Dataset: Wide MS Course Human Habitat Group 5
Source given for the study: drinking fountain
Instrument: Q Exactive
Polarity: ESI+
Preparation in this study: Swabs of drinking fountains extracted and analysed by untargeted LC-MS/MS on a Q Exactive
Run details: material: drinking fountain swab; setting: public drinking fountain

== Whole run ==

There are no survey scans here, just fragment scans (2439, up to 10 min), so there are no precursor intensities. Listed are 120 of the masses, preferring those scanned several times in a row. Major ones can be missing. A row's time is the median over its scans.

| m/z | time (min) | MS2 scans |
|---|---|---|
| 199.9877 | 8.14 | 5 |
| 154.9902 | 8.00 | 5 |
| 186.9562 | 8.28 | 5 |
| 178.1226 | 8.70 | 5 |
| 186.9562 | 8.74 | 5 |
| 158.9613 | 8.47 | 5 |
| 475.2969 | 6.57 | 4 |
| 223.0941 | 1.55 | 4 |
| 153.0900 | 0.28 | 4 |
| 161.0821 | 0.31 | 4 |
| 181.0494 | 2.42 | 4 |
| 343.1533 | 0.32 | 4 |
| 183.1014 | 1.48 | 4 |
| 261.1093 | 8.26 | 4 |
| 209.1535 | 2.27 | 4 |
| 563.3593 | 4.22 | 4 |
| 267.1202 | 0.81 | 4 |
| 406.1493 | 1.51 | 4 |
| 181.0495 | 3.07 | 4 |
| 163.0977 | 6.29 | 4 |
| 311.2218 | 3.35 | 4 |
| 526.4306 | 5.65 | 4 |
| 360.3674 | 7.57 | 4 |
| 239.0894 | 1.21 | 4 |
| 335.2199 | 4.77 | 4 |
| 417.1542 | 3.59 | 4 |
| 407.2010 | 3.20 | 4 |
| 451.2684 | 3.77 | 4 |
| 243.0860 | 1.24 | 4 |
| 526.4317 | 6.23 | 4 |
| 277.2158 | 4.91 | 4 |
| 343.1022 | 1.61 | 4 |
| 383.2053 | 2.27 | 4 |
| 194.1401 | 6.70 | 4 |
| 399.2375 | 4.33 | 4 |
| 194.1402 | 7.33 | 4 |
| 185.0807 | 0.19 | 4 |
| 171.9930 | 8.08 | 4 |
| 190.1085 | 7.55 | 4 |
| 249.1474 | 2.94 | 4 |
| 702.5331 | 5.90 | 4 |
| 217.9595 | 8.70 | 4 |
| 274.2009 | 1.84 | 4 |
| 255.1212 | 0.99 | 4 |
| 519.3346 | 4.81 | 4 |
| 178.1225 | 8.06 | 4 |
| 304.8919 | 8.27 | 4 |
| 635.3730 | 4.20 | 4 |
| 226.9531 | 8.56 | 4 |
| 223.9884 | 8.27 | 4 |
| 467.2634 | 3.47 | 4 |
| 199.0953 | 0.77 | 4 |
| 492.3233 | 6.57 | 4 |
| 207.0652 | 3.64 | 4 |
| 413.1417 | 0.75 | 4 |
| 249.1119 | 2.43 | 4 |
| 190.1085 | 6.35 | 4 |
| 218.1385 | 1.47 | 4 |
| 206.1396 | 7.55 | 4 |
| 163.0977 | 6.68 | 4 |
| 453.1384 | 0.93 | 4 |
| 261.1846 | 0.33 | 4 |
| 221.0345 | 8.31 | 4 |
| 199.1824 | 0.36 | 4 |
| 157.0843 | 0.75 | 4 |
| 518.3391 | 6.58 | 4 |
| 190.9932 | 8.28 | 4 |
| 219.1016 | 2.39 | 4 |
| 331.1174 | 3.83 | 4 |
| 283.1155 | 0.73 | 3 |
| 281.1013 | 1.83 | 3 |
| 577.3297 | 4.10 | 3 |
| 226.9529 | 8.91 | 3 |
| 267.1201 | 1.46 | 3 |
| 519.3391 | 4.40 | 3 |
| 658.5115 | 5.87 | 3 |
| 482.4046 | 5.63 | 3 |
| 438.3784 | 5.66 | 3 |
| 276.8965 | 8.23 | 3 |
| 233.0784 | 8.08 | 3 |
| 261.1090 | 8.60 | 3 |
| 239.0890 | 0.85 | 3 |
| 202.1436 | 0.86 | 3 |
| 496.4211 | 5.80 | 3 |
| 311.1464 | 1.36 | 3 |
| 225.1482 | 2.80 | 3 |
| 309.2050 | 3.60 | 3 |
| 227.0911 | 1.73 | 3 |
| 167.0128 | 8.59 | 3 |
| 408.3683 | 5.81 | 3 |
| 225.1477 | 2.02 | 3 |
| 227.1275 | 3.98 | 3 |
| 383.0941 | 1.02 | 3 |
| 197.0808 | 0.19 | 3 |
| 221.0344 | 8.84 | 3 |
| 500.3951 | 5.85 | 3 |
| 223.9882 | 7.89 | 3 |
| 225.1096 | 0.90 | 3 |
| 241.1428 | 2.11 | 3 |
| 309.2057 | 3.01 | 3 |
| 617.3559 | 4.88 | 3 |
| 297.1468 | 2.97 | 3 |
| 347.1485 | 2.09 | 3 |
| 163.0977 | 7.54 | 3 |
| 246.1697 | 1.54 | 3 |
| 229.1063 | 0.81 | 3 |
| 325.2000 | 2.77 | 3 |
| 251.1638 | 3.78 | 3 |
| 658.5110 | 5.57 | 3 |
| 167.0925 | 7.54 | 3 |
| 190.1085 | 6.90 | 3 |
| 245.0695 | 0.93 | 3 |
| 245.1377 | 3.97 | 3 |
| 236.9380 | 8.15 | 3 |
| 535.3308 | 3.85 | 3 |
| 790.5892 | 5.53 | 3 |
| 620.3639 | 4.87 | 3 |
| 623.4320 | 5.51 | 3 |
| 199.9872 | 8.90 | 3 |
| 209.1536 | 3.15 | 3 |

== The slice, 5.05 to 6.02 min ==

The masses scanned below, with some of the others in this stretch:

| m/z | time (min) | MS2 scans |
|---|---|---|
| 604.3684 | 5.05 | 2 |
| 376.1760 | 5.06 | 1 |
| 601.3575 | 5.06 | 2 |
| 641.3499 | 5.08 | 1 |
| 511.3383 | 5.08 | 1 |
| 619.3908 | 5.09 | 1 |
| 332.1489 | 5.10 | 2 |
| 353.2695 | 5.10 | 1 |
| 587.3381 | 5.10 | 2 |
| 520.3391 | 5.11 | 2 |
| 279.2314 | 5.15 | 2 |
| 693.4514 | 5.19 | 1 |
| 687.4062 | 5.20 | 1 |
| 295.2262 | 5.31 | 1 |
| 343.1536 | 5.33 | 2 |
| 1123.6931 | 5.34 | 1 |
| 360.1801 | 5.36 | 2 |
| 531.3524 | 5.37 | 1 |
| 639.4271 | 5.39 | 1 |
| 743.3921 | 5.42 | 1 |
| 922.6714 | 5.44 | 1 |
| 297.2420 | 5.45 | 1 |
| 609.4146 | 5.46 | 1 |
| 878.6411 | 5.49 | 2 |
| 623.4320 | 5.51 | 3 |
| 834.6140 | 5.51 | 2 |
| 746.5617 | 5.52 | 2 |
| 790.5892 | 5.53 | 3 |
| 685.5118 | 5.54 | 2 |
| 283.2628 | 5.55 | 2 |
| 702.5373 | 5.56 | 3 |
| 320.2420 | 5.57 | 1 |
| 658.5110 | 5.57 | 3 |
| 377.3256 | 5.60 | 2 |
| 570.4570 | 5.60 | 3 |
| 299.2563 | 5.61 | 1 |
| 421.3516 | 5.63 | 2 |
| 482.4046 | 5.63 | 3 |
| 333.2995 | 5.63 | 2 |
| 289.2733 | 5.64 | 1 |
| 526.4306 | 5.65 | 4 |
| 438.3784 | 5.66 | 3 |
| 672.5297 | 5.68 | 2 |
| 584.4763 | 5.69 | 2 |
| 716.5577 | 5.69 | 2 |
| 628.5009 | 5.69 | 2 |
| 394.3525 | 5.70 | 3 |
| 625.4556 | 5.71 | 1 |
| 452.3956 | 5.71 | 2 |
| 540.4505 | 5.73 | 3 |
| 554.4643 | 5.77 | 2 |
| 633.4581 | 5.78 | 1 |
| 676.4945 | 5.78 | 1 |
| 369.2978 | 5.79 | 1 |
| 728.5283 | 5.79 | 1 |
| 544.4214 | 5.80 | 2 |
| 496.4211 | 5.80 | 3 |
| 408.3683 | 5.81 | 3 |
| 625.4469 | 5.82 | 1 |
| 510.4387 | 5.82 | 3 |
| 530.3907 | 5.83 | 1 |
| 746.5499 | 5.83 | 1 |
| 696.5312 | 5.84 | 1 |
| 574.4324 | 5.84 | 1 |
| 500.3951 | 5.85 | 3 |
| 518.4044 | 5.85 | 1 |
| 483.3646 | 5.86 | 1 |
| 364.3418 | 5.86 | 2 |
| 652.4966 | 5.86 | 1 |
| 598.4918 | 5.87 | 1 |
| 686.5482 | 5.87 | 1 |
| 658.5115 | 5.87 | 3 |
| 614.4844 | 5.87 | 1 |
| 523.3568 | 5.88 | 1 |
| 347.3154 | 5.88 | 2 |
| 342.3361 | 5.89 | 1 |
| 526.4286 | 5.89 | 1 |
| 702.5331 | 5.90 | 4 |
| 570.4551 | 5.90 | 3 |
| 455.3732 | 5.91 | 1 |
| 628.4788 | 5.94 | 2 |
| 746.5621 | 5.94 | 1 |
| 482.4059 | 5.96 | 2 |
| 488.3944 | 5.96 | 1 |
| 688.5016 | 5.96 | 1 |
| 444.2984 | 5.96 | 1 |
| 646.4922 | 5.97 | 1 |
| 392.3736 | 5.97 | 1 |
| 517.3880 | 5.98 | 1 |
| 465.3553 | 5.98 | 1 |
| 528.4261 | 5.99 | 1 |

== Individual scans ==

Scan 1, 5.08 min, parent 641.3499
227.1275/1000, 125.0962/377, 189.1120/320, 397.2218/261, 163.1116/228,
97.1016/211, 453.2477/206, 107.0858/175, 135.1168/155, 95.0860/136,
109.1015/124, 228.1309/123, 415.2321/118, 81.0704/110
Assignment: Small ions: 135.1168 C10H15+, 109.1015 C8H13+, 107.0858 C8H11+, 97.1016 C7H13+, 95.0860 C7H11+, 81.0704 C6H9+. Tentative formulas, best first: C33H53O12+ 0.15; C31H54NaO12+ 0.09. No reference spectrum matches.

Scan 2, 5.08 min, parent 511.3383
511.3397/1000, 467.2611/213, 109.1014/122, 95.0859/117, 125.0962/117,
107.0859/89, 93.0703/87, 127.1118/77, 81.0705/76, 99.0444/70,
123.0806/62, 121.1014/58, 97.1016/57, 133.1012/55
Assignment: Best ion formula, uncertain: C30H48NaO5+. Estimated probability 0.62.
Peak assignments:
- 81.0705 C6H9+
- 93.0703 C7H9+
- 95.0859 C7H11+
- 97.1016 C7H13+
- 99.0444 C5H7O2+
- 107.0859 C8H11+
- 109.1014 C8H13+
- 127.1118 C8H15O+
- 511.3397 C30H48NaO5+ precursor

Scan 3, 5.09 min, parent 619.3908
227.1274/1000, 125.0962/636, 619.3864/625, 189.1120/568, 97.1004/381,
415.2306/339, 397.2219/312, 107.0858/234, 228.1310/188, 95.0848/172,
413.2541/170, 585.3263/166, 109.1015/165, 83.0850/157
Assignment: Best ion formula, uncertain: C31H56NO11+. The selected precursor is its M+1 isotope peak. Estimated probability 0.60.

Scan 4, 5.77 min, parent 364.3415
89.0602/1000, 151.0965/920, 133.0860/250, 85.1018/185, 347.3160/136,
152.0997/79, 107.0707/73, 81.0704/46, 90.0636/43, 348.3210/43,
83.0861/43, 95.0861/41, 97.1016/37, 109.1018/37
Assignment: [M+NH4]+ of C20H42O4; a weak lead is 2-[2-(2-tetradecoxyethoxy)ethoxy]ethanol, CCCCCCCCCCCCCCOCCOCCOCCO or something close to it. Estimated probability 0.60. Likely class: Organooxygen compounds.
Peak assignments:
- 81.0704 C6H9+
- 83.0861 C6H11+
- 85.1018 C6H13+
- 95.0861 C7H11+
- 107.0707 C4H11O3+
- 151.0965 C6H15O4+
- 347.3160 C20H43O4+ (loss of NH3)

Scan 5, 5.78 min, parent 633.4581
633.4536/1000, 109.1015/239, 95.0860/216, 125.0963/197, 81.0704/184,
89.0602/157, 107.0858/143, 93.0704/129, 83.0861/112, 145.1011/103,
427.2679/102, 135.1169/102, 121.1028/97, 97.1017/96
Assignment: Best ion formula, uncertain: C32H66NaO10+. Another ion of the same compound would help confirm this. Estimated probability 0.69.
Peak assignments:
- 81.0704 C6H9+
- 83.0861 C6H11+
- 89.0602 C4H9O2+
- 93.0704 C7H9+
- 95.0860 C7H11+
- 97.1017 C7H13+
- 107.0858 C8H11+
- 109.1015 C8H13+
- 135.1169 C10H15+
- 145.1011 C11H13+
- 633.4536 C32H66NaO10+ precursor

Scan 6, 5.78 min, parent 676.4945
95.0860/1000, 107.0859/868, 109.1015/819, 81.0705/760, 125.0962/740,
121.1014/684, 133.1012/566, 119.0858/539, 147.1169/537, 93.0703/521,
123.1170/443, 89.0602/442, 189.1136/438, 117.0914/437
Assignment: Small ions: 147.1169 C11H15+, 123.1170 C9H15+, 119.0858 C9H11+, 117.0914 C6H13O2+, 109.1015 C8H13+, 107.0859 C8H11+, 95.0860 C7H11+, 93.0703 C7H9+, 89.0602 C4H9O2+, 81.0705 C6H9+. Possible markers: 89.0602 (polyethylene glycol unit). No confident formula. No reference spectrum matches.

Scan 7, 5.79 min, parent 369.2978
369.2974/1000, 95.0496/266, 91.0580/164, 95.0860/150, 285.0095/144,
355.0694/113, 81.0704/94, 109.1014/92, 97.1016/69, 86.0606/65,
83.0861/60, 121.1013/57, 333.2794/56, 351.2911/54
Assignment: Comes out with scan 4, and together they fit one molecule, C20H42O4, as [M+NH4]+ there and [M+Na]+ here. Going by this scan only: Small ions: 109.1014 C8H13+, 97.1016 C7H13+, 95.0860 C7H11+, 95.0496 C6H7O+, 86.0606 C4H8NO+, 83.0861 C6H11+, 81.0704 C6H9+. No confident formula. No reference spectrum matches.

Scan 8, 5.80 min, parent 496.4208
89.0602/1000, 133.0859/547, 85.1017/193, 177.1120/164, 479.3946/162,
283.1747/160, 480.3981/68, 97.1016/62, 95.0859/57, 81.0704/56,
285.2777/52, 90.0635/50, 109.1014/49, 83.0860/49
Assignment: [M+NH4]+ of C26H54O7; a weak lead is 3,6,9,12,15,18-Hexaoxadotriacontan-1-ol, CCCCCCCCCCCCCCOCCOCCOCCOCCOCCOCCO or something close to it. Estimated probability 0.57. Likely class: Organooxygen compounds.
Peak assignments:
- 81.0704 C6H9+
- 83.0860 C6H11+
- 85.1017 C6H13+
- 95.0859 C7H11+
- 97.1016 C7H13+
- 109.1014 C8H13+
- 283.1747 C12H27O7+
- 479.3946 C26H55O7+ (loss of NH3)

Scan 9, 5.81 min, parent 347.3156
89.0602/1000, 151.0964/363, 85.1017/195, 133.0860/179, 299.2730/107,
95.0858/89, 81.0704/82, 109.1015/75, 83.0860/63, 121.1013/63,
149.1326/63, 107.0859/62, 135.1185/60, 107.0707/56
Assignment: Comes out with scan 4, and together they fit one molecule, C20H42O4, as [M+NH4]+ there and [M+H]+ here. [M+H]+ of C20H42O4; a weak lead is 2-[2-(2-tetradecoxyethoxy)ethoxy]ethanol, CCCCCCCCCCCCCCOCCOCCOCCO or something close to it. Estimated probability 0.68. Likely class: Organooxygen compounds.
Peak assignments:
- 81.0704 C6H9+
- 83.0860 C6H11+
- 85.1017 C6H13+
- 95.0858 C7H11+
- 107.0707 C4H11O3+
- 107.0859 C8H11+
- 109.1015 C8H13+
- 149.1326 C11H17+
- 151.0964 C6H15O4+ (loss of C14H28)

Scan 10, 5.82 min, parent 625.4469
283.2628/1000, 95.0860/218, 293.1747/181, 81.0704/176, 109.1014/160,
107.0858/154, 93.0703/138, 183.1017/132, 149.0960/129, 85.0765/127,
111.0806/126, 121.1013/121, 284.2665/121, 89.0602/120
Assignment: Tentative formulas, best first: C39H61O6+ 0.67. Top candidate: [M+H]+ of C39H60O6. Assuming C39H61O6+: fragment formulas: 293.1747 C17H25O4+, 283.2628 C18H35O2+, 183.1017 C10H15O3+, 111.0806 C7H11O+, 109.1014 C8H13+, 107.0858 C8H11+, 95.0860 C7H11+, 93.0703 C7H9+, 81.0704 C6H9+. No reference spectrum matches.

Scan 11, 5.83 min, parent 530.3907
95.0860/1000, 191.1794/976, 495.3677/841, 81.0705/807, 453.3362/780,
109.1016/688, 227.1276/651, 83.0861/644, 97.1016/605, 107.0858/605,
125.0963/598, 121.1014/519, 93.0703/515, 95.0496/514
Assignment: Small ions: 109.1016 C8H13+, 107.0858 C8H11+, 97.1016 C7H13+, 95.0860 C7H11+, 95.0496 C6H7O+, 93.0703 C7H9+, 83.0861 C6H11+, 81.0705 C6H9+. No confident formula. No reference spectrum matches.

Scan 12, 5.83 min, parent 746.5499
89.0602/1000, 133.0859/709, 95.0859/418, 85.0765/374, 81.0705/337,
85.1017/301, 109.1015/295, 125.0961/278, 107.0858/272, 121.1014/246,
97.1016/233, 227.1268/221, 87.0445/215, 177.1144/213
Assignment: Small ions: 109.1015 C8H13+, 107.0858 C8H11+, 97.1016 C7H13+, 95.0859 C7H11+, 89.0602 C4H9O2+, 87.0445 C4H7O2+, 85.1017 C6H13+, 85.0765 C4H9N2+, 81.0705 C6H9+. Possible markers: 89.0602 (polyethylene glycol unit). No confident formula. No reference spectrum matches.

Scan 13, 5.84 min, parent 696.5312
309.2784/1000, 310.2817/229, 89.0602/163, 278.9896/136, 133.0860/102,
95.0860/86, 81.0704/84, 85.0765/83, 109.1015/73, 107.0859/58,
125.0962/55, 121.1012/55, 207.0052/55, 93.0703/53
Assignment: Small ions: 109.1015 C8H13+, 107.0859 C8H11+, 95.0860 C7H11+, 93.0703 C7H9+, 89.0602 C4H9O2+, 85.0765 C4H9N2+, 81.0704 C6H9+. Possible markers: 89.0602 (polyethylene glycol unit). No confident formula. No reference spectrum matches.

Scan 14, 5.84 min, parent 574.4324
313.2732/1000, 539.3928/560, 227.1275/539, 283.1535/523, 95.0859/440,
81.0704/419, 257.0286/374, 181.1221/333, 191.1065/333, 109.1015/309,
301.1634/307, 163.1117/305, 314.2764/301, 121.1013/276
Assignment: Small ions: 109.1015 C8H13+, 95.0859 C7H11+, 81.0704 C6H9+. Tentative formulas, best first: C31H60NO8+ 0.30. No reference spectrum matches.

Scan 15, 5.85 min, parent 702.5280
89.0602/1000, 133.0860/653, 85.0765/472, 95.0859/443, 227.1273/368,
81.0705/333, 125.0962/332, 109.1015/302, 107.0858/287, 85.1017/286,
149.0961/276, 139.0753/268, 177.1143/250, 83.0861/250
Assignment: Small ions: 109.1015 C8H13+, 107.0858 C8H11+, 95.0859 C7H11+, 89.0602 C4H9O2+, 85.1017 C6H13+, 85.0765 C4H9N2+, 83.0861 C6H11+, 81.0705 C6H9+. Possible markers: 89.0602 (polyethylene glycol unit). No confident formula. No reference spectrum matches.

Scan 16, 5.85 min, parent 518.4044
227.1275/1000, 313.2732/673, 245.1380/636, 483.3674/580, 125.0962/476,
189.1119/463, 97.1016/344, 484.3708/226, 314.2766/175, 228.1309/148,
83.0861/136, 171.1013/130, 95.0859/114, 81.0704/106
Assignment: Best ion formula, uncertain: C28H56NO7+.
Peak assignments:
- 81.0704 C6H9+
- 83.0861 C6H11+
- 95.0859 C7H11+
- 97.1016 C7H13+
- 171.1013 C9H15O3+
- 189.1119 C9H17O4+
- 227.1275 C12H19O4+
- 245.1380 C12H21O5+
- 313.2732 C19H37O3+
- 483.3674 C28H51O6+ (loss of H2O + NH3)

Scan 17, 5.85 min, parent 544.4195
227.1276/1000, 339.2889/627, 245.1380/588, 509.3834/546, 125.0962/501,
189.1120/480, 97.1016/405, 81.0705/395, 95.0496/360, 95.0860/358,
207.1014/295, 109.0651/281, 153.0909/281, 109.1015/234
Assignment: Best ion formula, uncertain: C30H58NO7+.
Peak assignments:
- 81.0705 C6H9+
- 95.0496 C6H7O+
- 95.0860 C7H11+
- 97.1016 C7H13+
- 109.0651 C7H9O+
- 109.1015 C8H13+
- 189.1120 C9H17O4+
- 207.1014 C12H15O3+
- 227.1276 C12H19O4+
- 245.1380 C12H21O5+
- 339.2889 C21H39O3+
- 509.3834 C30H53O6+ (loss of H2O + NH3)

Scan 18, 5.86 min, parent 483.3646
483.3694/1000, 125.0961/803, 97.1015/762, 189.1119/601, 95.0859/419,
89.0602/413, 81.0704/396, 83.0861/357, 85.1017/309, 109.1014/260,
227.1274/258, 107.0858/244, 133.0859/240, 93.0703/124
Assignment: Small ions: 109.1014 C8H13+, 107.0858 C8H11+, 97.1015 C7H13+, 95.0859 C7H11+, 93.0703 C7H9+, 89.0602 C4H9O2+, 85.1017 C6H13+, 83.0861 C6H11+, 81.0704 C6H9+. Possible markers: 89.0602 (polyethylene glycol unit). No confident formula. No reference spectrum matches.

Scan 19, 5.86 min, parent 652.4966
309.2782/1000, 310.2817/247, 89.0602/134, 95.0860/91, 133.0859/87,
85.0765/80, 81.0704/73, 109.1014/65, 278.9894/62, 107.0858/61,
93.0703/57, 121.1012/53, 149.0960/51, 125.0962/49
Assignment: C34H70NO10+; most likely C34H66O10 as [M+NH4]+. No structure assigned. This scan alone may not settle the call. Estimated probability 0.71.
Peak assignments:
- 81.0704 C6H9+
- 93.0703 C7H9+
- 95.0860 C7H11+
- 107.0858 C8H11+
- 109.1014 C8H13+
- 309.2782 C20H37O2+
Structure candidates for C34H66O10 [M+NH4]+, most likely first:
- CCCCCCCCC=CCCCCCCCC(=O)OCCOCCOCCOCCOCCOCCOCCOCCO, p=0.36
- other, p=0.64

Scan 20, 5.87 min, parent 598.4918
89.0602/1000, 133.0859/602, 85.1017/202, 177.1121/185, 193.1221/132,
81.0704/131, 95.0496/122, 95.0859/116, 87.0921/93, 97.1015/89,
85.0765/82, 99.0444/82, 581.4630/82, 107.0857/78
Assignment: [M+NH4]+ of C31H64O9; a weak lead is CCCCCCCCCCCCCCCOCCOCCOCCOCCOCCOCCOCCOCCO or something close to it. Estimated probability 0.50.
Peak assignments:
- 81.0704 C6H9+
- 85.1017 C6H13+
- 95.0496 C6H7O+
- 95.0859 C7H11+
- 97.1015 C7H13+
- 99.0444 C5H7O2+
- 107.0857 C8H11+
- 193.1221 C12H17O2+
- 581.4630 C31H65O9+ (loss of NH3)
Structure candidates for C31H64O9 [M+NH4]+, most likely first:
- CCCCCCCCCCCCCCCOCCOCCOCCOCCOCCOCCOCCOCCO, p=0.35
- other, p=0.65

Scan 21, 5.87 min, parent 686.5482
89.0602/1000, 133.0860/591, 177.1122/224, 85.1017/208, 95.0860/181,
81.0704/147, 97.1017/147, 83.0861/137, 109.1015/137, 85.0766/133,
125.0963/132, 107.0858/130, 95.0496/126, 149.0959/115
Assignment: Small ions: 109.1015 C8H13+, 107.0858 C8H11+, 97.1017 C7H13+, 95.0860 C7H11+, 95.0496 C6H7O+, 89.0602 C4H9O2+, 85.1017 C6H13+, 85.0766 C4H9N2+, 83.0861 C6H11+, 81.0704 C6H9+. Possible markers: 89.0602 (polyethylene glycol unit). No confident formula. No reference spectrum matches.

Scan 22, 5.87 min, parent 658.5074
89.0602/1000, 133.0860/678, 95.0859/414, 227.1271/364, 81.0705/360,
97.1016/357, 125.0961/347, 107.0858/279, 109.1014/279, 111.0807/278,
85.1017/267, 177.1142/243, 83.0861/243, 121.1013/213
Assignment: Best ion formula, uncertain: C33H72NO11+. This scan alone may not settle the call. Estimated probability 0.79.
Peak assignments:
- 81.0705 C6H9+
- 83.0861 C6H11+
- 85.1017 C6H13+
- 89.0602 C4H9O2+
- 95.0859 C7H11+
- 97.1016 C7H13+
- 107.0858 C8H11+
- 109.1014 C8H13+
- 111.0807 C7H11O+
- 177.1142 C11H15NO+•
- 227.1271 C12H19O4+

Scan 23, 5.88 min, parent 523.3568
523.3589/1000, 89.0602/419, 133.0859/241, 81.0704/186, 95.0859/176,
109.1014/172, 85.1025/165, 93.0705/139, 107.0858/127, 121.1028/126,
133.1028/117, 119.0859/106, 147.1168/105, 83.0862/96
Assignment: Elutes with scan 8, and together they fit one molecule, C26H54O7, as [M+NH4]+ there and [M+2Na-H]+ here. Without that clue: Best ion formula, uncertain: C28H52NaO7+.
Peak assignments:
- 81.0704 C6H9+
- 83.0862 C6H11+
- 93.0705 C7H9+
- 95.0859 C7H11+
- 107.0858 C8H11+
- 109.1014 C8H13+
- 119.0859 C9H11+
- 147.1168 C11H15+
- 523.3589 C28H52NaO7+ precursor

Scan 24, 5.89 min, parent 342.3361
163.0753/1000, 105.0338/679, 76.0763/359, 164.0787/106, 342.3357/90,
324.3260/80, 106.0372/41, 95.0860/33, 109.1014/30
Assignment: C21H44NO2+; most likely C21H43NO2 as [M+H]+. No structure assigned.

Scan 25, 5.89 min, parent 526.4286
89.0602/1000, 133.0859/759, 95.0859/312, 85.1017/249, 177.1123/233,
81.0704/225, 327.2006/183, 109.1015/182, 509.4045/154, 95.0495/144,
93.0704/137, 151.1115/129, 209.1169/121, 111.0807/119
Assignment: Best ion formula, uncertain: C27H60NO8+. This scan alone may not settle the call. Estimated probability 0.72.
Peak assignments:
- 81.0704 C6H9+
- 85.1017 C6H13+
- 93.0704 C7H9+
- 95.0495 C6H7O+
- 95.0859 C7H11+
- 109.1015 C8H13+
- 111.0807 C7H11O+
- 151.1115 C10H15O+
- 209.1169 C12H17O3+
- 327.2006 C14H31O8+ (loss of C13H29N)
- 509.4045 C27H57O8+ (loss of NH3)
Structure candidates for C27H56O8 [M+NH4]+, most likely first:
- CCCCCCCCCCCCCOCCOCCOCCOCCOCCOCCOCCO, p=0.12
- CCCCCCCCCCCC(C)OCCOCCOCCOCCOCCOCCOCCO (in silico), p=0.06
- other, p=0.82

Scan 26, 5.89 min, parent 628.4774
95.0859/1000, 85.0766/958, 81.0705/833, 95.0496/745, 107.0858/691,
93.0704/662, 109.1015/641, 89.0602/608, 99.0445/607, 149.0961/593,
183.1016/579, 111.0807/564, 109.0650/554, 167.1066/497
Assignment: C35H66NO8+; most likely C35H62O8 as [M+NH4]+. No structure assigned. Estimated probability 0.77.
Peak assignments:
- 81.0705 C6H9+
- 93.0704 C7H9+
- 95.0496 C6H7O+
- 95.0859 C7H11+
- 99.0445 C5H7O2+
- 107.0858 C8H11+
- 109.0650 C7H9O+
- 109.1015 C8H13+
- 111.0807 C7H11O+
- 167.1066 C10H15O2+
- 183.1016 C10H15O3+

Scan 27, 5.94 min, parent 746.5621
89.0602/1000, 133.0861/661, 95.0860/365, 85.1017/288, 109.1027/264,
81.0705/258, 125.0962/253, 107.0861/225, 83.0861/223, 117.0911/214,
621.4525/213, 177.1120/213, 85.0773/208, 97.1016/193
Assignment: Best ion formula, uncertain: C37H80NO13+. Estimated probability 0.58.
Peak assignments:
- 81.0705 C6H9+
- 83.0861 C6H11+
- 85.1017 C6H13+
- 89.0602 C4H9O2+
- 95.0860 C7H11+
- 97.1016 C7H13+
- 107.0861 C8H11+
- 117.0911 C6H13O2+
- 177.1120 C8H17O4+
Structure candidates for C37H76O13 [M+NH4]+, most likely first:
- CCCCCCCCCCCCCOCCOCCOCCOCCOCCOCCOCCOCCOCCOCCOCCOCCO, p=0.14
- CC(C)CCCCCCCCCCOCCOCCOCCOCCOCCOCCOCCOCCOCCOCCOCCOCCO, p=0.04
- other, p=0.82

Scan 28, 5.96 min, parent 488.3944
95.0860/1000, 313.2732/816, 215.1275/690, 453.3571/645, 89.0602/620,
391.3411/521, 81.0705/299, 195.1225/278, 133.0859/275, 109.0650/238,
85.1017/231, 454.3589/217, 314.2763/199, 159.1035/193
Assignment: Best ion formula, uncertain: C27H54NO6+.
Peak assignments:
- 81.0705 C6H9+
- 85.1017 C6H13+
- 95.0860 C7H11+
- 109.0650 C7H9O+
- 159.1035 C11H13N+•
- 195.1225 C8H19O5+
- 215.1275 C11H19O4+
- 313.2732 C19H37O3+ (loss of C8H17NO3)
- 391.3411 C22H47O5+ (loss of C5H7NO)
- 453.3571 C27H49O5+ (loss of H2O + NH3)

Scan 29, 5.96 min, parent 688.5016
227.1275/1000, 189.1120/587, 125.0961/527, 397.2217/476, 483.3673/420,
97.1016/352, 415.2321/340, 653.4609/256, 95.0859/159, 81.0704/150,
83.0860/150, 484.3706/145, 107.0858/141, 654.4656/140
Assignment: Best ion formula, uncertain: C37H70NO10+.
Peak assignments:
- 81.0704 C6H9+
- 83.0860 C6H11+
- 95.0859 C7H11+
- 97.1016 C7H13+
- 107.0858 C8H11+
- 189.1120 C9H17O4+
- 227.1275 C12H19O4+
- 415.2321 C21H35O8+
- 483.3673 C28H51O6+
- 653.4609 C37H65O9+ (loss of H2O + NH3)

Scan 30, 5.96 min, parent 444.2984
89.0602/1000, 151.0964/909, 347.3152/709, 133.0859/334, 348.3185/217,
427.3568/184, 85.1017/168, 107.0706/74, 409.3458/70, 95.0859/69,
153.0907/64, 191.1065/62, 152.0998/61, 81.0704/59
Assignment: [M+NH4]+ of C20H42O7S; probably 2-[2-(2-tetradecoxyethoxy)ethoxy]ethyl hydrogen sulfate, CCCCCCCCCCCCCCOCCOCCOCCOS(=O)(=O)O or a near isomer. Estimated probability 0.71. Likely class: Organic sulfuric acids and derivatives.
Peak assignments:
- 81.0704 C6H9+
- 85.1017 C6H13+
- 89.0602 C4H9O2+
- 95.0859 C7H11+
- 107.0706 C4H11O3+
- 151.0964 C6H15O4+
- 191.1065 C12H15O2+
- 347.3152 C20H43O4+ (loss of H3NO3S)

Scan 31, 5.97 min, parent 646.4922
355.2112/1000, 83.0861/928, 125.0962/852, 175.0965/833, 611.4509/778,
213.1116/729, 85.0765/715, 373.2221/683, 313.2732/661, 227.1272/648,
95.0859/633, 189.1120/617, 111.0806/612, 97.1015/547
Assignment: Ion formula C35H68NO9+; adduct and structure open. This scan alone may not settle the call. Estimated probability 0.91.
Peak assignments:
- 83.0861 C6H11+
- 95.0859 C7H11+
- 97.1015 C7H13+
- 111.0806 C7H11O+
- 175.0965 C8H15O4+
- 189.1120 C9H17O4+
- 213.1116 C11H17O4+
- 227.1272 C12H19O4+
- 313.2732 C19H37O3+
- 355.2112 C19H31O6+
- 373.2221 C19H33O7+
- 611.4509 C35H63O8+ (loss of H2O + NH3)

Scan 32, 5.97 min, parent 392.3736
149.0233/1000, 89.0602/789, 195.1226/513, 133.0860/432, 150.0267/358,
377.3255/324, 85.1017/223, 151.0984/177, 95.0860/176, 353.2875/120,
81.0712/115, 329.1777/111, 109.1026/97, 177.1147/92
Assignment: Best ion formula, uncertain: C22H50NO4+.

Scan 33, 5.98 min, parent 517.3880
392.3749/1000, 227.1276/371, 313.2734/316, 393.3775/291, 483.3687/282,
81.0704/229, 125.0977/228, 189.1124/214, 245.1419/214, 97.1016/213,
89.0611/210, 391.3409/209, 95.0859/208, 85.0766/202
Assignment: Small ions: 97.1016 C7H13+, 95.0859 C7H11+, 85.0766 C4H9N2+, 81.0704 C6H9+. No confident formula. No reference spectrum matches.

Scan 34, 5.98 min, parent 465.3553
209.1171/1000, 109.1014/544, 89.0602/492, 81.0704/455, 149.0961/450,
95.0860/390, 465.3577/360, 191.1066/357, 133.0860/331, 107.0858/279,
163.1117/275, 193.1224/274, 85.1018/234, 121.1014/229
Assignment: Small ions: 109.1014 C8H13+, 107.0858 C8H11+, 95.0860 C7H11+, 89.0602 C4H9O2+, 85.1018 C6H13+, 81.0704 C6H9+. Possible markers: 89.0602 (polyethylene glycol unit). No confident formula. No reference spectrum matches.

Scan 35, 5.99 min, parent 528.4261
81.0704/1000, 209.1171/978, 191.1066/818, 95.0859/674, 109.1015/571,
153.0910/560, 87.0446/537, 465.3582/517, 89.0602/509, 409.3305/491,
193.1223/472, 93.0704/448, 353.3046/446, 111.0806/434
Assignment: Best ion formula, uncertain: C30H58NO6+. This spectrum alone may not be enough to confirm it. Estimated probability 0.54.
Peak assignments:
- 81.0704 C6H9+
- 87.0446 C4H7O2+
- 93.0704 C7H9+
- 95.0859 C7H11+
- 109.1015 C8H13+
- 111.0806 C7H11O+
- 191.1066 C12H15O2+
- 193.1223 C12H17O2+
- 209.1171 C12H17O3+
- 353.3046 C22H41O3+ (loss of C8H17NO3)
- 409.3305 C25H45O4+ (loss of C5H13NO2)
- 465.3582 C28H49O5+

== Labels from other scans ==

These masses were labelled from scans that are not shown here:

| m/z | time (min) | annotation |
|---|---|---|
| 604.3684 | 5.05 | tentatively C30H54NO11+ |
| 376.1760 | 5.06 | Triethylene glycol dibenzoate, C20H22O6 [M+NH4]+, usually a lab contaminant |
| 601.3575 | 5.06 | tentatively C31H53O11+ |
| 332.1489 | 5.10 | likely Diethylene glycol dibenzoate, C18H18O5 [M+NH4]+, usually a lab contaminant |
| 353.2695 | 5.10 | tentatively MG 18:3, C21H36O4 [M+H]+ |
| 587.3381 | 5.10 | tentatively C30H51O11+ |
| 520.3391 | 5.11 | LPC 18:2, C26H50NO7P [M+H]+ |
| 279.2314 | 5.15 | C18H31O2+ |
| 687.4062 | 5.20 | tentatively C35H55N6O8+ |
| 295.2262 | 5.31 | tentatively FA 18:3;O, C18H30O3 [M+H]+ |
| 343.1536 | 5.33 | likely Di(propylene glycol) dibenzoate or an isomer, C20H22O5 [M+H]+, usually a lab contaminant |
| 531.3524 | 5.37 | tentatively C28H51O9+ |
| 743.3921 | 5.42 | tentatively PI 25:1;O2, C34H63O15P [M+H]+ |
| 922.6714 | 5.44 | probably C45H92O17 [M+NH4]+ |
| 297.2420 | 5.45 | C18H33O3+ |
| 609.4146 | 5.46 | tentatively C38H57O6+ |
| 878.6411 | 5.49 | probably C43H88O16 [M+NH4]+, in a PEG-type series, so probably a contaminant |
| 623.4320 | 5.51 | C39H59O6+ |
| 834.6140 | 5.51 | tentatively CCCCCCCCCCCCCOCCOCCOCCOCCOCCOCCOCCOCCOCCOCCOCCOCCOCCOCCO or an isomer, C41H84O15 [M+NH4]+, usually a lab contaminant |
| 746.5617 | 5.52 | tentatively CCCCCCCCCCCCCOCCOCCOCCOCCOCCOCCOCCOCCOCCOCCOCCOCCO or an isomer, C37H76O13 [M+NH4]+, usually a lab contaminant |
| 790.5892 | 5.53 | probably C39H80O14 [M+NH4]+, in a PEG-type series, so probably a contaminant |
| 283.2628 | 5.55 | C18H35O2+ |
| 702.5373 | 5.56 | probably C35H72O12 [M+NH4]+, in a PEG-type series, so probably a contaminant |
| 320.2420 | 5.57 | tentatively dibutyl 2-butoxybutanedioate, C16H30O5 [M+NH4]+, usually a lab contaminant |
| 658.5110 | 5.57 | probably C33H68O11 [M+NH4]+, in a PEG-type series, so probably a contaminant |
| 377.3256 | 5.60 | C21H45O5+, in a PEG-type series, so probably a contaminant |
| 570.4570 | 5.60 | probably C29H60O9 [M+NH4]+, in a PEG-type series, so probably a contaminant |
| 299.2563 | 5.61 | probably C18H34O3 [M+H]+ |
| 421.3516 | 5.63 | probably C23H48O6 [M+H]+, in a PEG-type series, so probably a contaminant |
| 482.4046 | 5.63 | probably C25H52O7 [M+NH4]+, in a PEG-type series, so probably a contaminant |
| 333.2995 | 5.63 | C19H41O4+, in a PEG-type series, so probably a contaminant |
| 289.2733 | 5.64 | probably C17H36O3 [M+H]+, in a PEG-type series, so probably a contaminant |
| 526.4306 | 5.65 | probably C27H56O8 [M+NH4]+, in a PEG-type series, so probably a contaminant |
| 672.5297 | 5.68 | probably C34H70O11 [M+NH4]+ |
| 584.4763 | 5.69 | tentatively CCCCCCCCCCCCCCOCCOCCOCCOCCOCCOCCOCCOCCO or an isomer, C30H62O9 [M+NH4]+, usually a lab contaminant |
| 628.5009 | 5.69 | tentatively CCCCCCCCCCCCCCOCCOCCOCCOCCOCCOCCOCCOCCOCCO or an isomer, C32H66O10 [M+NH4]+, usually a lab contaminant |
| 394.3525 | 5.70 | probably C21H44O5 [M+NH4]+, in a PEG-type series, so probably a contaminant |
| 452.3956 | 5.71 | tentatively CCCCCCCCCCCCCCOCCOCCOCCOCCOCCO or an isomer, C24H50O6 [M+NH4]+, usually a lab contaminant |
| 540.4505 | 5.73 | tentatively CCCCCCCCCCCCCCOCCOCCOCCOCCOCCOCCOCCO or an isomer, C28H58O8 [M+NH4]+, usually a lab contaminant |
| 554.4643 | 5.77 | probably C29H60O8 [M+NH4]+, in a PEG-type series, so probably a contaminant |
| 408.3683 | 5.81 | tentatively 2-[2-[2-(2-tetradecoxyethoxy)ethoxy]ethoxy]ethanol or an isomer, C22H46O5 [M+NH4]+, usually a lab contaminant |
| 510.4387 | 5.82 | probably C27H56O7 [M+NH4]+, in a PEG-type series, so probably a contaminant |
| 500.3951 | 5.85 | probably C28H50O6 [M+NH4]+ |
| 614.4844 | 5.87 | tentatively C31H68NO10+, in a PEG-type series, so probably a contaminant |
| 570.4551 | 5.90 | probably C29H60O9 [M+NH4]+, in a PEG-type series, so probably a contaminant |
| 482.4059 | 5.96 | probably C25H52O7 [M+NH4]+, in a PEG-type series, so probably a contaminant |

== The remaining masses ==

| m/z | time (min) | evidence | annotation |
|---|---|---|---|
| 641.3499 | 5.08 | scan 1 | unlabelled |
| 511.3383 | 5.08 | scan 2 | tentatively C30H48NaO5+ |
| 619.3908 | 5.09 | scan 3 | perhaps an isotope peak of C31H56NO11+ |
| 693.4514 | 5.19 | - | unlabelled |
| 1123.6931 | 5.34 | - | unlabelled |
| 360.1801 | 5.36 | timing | probably [M+NH4]+ of the molecule that gives 343.1536 (likely Di(propylene glycol) dibenzoate or an isomer), usually a lab contaminant |
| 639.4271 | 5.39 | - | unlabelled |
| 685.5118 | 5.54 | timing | probably [M+H]+ of the molecule that gives 702.5373 (C35H72O12), in a PEG-type series, so probably a contaminant |
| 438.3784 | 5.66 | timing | probably [M+NH4]+ of the molecule that gives 421.3516 (C23H48O6), in a PEG-type series, so probably a contaminant |
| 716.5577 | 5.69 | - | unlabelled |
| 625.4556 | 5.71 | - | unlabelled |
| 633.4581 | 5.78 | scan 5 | tentatively C32H66NaO10+ |
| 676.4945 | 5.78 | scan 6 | unlabelled |
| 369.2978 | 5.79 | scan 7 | unlabelled |
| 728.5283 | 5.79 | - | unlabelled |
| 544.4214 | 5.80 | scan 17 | tentatively C30H58NO7+ |
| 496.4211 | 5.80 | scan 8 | tentatively 3,6,9,12,15,18-Hexaoxadotriacontan-1-ol or an isomer, C26H54O7 [M+NH4]+, usually a lab contaminant |
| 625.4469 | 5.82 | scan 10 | unlabelled |
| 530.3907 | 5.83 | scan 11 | unlabelled |
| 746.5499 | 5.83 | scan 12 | unlabelled |
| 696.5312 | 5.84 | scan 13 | unlabelled |
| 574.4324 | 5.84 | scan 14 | unlabelled |
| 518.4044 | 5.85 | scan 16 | tentatively C28H56NO7+ |
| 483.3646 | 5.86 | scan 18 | unlabelled |
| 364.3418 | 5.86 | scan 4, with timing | probably [M+NH4]+ of the molecule that gives 347.3154 (tentatively 2-[2-(2-tetradecoxyethoxy)ethoxy]ethanol or an isomer), usually a lab contaminant |
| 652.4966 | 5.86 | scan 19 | probably C34H66O10 [M+NH4]+ |
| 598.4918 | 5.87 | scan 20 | tentatively CCCCCCCCCCCCCCCOCCOCCOCCOCCOCCOCCOCCOCCO or an isomer, C31H64O9 [M+NH4]+, usually a lab contaminant |
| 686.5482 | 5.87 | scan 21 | unlabelled |
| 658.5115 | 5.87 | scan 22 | tentatively C33H72NO11+, in a PEG-type series, so probably a contaminant |
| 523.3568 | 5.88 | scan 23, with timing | tentatively C28H52NaO7+, though it may just be [M+2Na-H]+ of the molecule that gives 496.4211 (tentatively 3,6,9,12,15,18-Hexaoxadotriacontan-1-ol or an isomer), usually a lab contaminant |
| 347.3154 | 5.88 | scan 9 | tentatively 2-[2-(2-tetradecoxyethoxy)ethoxy]ethanol or an isomer, C20H42O4 [M+H]+, usually a lab contaminant |
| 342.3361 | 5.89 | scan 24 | probably C21H43NO2 [M+H]+ |
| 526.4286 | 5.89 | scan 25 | tentatively C27H60NO8+, in a PEG-type series, so probably a contaminant |
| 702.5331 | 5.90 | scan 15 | unlabelled |
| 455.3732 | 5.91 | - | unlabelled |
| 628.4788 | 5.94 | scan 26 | probably C35H62O8 [M+NH4]+ |
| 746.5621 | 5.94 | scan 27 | tentatively C37H80NO13+ |
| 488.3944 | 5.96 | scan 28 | tentatively C27H54NO6+ |
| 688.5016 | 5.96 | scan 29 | tentatively C37H70NO10+ |
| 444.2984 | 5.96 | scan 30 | likely 2-[2-(2-tetradecoxyethoxy)ethoxy]ethyl hydrogen sulfate or an isomer, C20H42O7S [M+NH4]+, usually a lab contaminant |
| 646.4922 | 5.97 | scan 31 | probably C35H68NO9+ |
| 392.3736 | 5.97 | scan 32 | tentatively C22H50NO4+, in a PEG-type series, so probably a contaminant |
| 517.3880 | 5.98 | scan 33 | unlabelled |
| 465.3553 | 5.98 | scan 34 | unlabelled |
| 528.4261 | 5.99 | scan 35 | tentatively C30H58NO6+ |

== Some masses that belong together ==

- At 5.33 min, 2 masses probably come from one molecule, likely Di(propylene glycol) dibenzoate or an isomer (C20H22O5), usually a lab contaminant: 343.1536 [M+H]+ and 360.1801 [M+NH4]+.
- At 5.56 min, 2 masses probably come from one molecule, C35H72O12, in a PEG-type series, so probably a contaminant: 702.5373 [M+NH4]+ and 685.5118 [M+H]+.
- At 5.63 min, 2 masses probably come from one molecule, C23H48O6, in a PEG-type series, so probably a contaminant: 421.3516 [M+H]+ and 438.3784 [M+NH4]+.
- At 5.88 min, 2 masses probably come from one molecule, tentatively 2-[2-(2-tetradecoxyethoxy)ethoxy]ethanol or an isomer (C20H42O4), usually a lab contaminant: 347.3154 [M+H]+ and 364.3418 [M+NH4]+.